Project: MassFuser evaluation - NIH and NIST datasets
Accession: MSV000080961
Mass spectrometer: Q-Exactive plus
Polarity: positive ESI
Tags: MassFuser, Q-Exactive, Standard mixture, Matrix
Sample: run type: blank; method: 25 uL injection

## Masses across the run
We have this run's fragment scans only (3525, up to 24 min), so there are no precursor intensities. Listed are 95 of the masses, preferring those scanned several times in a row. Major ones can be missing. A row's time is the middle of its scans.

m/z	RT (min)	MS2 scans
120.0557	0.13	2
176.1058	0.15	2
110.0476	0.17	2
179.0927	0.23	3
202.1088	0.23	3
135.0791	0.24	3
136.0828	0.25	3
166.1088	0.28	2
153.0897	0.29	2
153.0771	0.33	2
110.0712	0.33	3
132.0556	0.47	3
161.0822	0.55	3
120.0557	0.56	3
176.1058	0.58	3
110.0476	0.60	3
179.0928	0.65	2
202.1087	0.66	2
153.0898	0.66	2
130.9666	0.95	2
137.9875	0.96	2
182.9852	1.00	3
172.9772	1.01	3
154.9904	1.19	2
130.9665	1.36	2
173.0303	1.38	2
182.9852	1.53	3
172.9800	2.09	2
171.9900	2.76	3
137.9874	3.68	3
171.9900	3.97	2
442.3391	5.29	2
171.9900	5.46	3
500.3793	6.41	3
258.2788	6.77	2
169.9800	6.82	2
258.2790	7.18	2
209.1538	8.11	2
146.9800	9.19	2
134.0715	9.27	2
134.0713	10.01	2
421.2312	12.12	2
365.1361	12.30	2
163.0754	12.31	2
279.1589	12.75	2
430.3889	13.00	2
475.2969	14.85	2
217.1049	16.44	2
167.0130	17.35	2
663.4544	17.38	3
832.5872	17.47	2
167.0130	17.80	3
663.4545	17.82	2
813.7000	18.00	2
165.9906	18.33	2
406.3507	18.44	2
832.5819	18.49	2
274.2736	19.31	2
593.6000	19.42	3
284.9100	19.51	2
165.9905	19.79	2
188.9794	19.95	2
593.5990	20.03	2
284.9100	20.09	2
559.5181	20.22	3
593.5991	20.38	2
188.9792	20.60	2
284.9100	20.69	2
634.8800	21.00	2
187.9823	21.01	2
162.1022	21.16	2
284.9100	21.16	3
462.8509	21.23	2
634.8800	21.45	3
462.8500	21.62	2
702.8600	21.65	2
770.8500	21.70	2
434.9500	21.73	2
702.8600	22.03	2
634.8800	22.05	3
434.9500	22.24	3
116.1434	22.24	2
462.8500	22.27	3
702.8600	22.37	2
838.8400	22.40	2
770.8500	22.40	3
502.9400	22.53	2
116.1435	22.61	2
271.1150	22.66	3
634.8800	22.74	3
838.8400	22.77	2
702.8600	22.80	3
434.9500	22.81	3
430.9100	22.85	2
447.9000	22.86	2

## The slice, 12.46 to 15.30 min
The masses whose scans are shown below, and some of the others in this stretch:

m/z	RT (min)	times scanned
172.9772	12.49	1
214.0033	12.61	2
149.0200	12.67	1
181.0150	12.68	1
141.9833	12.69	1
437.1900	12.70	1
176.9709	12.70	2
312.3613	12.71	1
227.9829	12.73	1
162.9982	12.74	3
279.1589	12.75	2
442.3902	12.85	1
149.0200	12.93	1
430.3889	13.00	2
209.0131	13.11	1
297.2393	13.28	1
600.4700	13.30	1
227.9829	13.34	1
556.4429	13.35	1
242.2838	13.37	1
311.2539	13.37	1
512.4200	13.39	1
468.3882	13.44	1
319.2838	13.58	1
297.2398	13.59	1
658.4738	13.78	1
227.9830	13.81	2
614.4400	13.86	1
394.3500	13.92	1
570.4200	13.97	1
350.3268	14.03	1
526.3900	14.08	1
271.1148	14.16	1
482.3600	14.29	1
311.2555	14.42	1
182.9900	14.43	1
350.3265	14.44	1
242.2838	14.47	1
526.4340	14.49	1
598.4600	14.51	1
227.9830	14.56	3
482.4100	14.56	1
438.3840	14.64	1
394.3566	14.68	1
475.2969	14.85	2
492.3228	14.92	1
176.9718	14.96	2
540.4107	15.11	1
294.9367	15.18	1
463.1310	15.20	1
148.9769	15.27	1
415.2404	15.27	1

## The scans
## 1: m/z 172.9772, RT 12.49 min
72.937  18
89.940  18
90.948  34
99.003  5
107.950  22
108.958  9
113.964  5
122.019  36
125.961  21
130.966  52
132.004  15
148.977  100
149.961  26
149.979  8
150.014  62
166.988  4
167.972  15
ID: Likely inorganic or metal-containing ion.

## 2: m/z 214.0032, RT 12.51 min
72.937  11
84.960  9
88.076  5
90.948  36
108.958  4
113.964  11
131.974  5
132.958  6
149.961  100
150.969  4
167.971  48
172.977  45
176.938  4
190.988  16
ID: Likely inorganic or metal-containing ion.

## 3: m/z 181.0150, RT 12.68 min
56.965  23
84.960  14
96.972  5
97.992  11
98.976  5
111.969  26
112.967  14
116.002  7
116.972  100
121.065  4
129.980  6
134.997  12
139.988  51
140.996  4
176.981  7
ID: Likely inorganic or metal-containing ion.

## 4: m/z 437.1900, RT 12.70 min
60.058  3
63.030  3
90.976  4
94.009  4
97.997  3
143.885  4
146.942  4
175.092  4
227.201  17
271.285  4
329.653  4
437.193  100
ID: Ion formula probably C24H30NaO6+. A better scan would help confirm this.

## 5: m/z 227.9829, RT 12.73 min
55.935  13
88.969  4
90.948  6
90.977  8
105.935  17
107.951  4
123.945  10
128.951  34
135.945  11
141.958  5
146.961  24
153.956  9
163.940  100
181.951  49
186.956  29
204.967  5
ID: Likely inorganic or metal-containing ion.

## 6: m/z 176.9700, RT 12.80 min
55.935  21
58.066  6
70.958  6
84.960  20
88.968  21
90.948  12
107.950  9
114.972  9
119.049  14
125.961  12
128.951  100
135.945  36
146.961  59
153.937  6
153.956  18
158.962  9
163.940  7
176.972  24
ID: Likely inorganic or metal-containing ion.

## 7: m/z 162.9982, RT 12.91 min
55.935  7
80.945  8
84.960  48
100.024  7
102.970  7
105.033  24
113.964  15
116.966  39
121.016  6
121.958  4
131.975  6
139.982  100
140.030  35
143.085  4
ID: Likely inorganic or metal-containing ion.

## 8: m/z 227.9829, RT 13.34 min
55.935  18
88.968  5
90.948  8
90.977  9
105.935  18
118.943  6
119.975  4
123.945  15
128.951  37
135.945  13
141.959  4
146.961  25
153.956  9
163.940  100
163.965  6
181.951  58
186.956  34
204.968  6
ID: Likely inorganic or metal-containing ion.

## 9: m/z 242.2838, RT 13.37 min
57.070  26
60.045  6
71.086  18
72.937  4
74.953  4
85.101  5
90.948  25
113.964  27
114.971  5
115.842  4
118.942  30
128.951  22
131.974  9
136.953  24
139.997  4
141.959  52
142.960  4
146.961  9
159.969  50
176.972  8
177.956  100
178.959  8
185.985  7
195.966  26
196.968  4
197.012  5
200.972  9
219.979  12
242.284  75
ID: Ion formula probably C16H36N+. Much of the strong signal is not assigned to this ion.

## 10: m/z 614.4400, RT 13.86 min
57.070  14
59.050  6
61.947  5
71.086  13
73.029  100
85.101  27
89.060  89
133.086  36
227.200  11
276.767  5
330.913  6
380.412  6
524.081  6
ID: No confident formula. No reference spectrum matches.

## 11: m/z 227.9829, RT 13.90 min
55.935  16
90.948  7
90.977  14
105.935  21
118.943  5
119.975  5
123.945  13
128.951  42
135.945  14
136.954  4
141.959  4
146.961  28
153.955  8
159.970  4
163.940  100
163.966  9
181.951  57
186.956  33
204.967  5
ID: Likely inorganic or metal-containing ion.

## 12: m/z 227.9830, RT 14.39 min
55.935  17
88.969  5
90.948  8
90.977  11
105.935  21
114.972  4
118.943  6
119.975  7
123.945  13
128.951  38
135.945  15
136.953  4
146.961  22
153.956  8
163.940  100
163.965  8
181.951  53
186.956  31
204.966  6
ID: Likely inorganic or metal-containing ion.

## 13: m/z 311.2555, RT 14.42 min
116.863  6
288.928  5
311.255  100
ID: Ion formula probably C19H35O3+. This ion alone may not settle the call.

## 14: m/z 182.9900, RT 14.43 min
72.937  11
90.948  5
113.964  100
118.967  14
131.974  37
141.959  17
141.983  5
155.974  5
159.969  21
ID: Likely inorganic or metal-containing ion.

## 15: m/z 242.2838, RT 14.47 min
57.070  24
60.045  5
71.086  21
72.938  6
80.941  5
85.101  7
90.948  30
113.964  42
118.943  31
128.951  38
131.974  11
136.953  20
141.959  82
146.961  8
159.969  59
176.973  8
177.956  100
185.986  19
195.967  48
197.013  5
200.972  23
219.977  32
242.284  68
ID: Ion formula probably C16H36N+. Much of the strong signal is not assigned to this ion.

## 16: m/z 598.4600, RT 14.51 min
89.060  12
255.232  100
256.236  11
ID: Likely CCCCCCCCCCCCCC(=O)OCCOCCOCCOCCOCCOCCOCCOCCO or a close isomer (C30H60O10, [M+NH4]+). Likely class: Fatty Acyls.
Assigned peaks: 89.060: C4H9O2+; 255.232: C16H31O2+

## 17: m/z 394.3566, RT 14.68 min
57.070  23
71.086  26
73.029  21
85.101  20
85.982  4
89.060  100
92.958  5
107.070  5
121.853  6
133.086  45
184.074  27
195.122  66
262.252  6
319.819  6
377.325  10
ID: C21H48NO5+; most likely C21H44O5 as [M+NH4]+. No structure assigned. Likely class: Organooxygen compounds.
Assigned peaks: 57.070: C4H9+; 71.086: C5H11+; 73.029: C3H5O2+; 85.101: C6H13+; 107.070: C4H11O3+; 195.122: C8H19O5+; 262.252: C18H32N+; 377.325: C21H45O5+ (loss of NH3)
Chance of each structure for C21H44O5 [M+NH4]+: 2-[2-[2-(2-tridecoxyethoxy)ethoxy]ethoxy]ethanol, CCCCCCCCCCCCCOCCOCCOCCOCCO, p=49%; none of these, p=51%

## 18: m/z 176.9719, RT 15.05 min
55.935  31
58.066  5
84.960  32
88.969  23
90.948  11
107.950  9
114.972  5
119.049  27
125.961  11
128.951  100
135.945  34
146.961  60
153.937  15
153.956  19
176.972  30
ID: Likely inorganic or metal-containing ion.

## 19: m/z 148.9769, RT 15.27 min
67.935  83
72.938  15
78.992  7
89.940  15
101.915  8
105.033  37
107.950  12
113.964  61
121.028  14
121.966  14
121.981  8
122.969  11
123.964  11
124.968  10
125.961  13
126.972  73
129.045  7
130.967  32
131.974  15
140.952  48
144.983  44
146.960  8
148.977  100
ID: Likely inorganic or metal-containing ion.

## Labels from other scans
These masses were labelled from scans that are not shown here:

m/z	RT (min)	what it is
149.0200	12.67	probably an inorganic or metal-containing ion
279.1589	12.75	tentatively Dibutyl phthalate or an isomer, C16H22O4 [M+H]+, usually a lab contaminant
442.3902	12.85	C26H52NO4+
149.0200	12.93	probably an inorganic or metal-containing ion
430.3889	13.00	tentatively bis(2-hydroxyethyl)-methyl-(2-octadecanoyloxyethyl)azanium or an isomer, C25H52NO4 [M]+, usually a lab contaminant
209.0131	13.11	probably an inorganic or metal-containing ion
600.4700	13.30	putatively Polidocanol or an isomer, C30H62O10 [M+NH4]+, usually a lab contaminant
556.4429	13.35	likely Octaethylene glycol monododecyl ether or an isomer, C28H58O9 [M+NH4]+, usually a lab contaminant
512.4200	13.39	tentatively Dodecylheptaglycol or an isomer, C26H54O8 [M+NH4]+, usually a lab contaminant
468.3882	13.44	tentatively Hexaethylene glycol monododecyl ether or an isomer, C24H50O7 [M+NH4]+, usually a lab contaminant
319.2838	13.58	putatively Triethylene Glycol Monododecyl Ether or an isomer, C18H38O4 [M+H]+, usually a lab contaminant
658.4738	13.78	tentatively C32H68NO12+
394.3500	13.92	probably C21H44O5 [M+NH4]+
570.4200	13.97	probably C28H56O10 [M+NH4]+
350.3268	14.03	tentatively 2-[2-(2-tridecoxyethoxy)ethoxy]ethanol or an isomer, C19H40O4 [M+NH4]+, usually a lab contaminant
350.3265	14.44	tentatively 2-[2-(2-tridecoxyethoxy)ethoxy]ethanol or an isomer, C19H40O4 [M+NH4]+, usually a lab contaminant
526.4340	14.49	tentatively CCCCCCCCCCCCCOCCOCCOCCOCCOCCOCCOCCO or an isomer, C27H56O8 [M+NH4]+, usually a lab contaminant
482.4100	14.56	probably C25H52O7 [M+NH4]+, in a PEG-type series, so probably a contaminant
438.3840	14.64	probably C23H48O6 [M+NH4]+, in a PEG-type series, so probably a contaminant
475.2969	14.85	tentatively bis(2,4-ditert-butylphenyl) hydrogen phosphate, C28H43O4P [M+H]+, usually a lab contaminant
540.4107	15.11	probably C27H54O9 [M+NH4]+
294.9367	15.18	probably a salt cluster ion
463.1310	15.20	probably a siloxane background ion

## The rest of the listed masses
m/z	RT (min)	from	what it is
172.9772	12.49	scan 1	probably an inorganic or metal-containing ion
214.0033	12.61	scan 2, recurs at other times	probably an inorganic or metal-containing ion (perhaps background, or a peak's tail)
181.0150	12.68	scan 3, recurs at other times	probably an inorganic or metal-containing ion (perhaps background, or a peak's tail)
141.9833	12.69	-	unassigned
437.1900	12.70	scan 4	tentatively C24H30NaO6+
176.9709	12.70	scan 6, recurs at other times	probably an inorganic or metal-containing ion (perhaps background, or a peak's tail)
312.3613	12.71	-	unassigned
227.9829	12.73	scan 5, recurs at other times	probably an inorganic or metal-containing ion (perhaps background, or a peak's tail)
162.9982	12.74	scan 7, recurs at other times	probably an inorganic or metal-containing ion (perhaps background, or a peak's tail)
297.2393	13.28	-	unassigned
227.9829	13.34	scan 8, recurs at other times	probably an inorganic or metal-containing ion (perhaps background, or a peak's tail)
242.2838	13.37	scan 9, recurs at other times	tentatively C16H36N+ (the spectrum may be mixed) (perhaps background, or a peak's tail)
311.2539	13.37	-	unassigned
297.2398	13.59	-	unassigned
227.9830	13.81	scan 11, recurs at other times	probably an inorganic or metal-containing ion (perhaps background, or a peak's tail)
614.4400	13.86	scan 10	unassigned
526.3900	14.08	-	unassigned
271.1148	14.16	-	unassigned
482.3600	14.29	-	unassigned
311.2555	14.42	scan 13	tentatively C19H35O3+
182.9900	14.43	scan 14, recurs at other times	probably an inorganic or metal-containing ion (perhaps background, or a peak's tail)
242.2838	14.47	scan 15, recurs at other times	tentatively C16H36N+ (the spectrum may be mixed) (perhaps background, or a peak's tail)
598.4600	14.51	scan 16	likely CCCCCCCCCCCCCC(=O)OCCOCCOCCOCCOCCOCCOCCOCCO or an isomer, C30H60O10 [M+NH4]+, usually a lab contaminant
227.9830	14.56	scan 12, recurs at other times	probably an inorganic or metal-containing ion (perhaps background, or a peak's tail)
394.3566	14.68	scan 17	probably C21H44O5 [M+NH4]+, in a PEG-type series, so probably a contaminant
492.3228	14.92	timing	probably [M+NH4]+ of the molecule that gives 475.2969 (C28H43O4P), usually a lab contaminant
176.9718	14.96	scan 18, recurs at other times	probably an inorganic or metal-containing ion (perhaps background, or a peak's tail)
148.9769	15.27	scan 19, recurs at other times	probably an inorganic or metal-containing ion (perhaps background, or a peak's tail)
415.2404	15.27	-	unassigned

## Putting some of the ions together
- At 14.85 min, 2 masses probably come from one molecule, tentatively bis(2,4-ditert-butylphenyl) hydrogen phosphate (C28H43O4P), usually a lab contaminant: 475.2969 [M+H]+ and 492.3228 [M+NH4]+.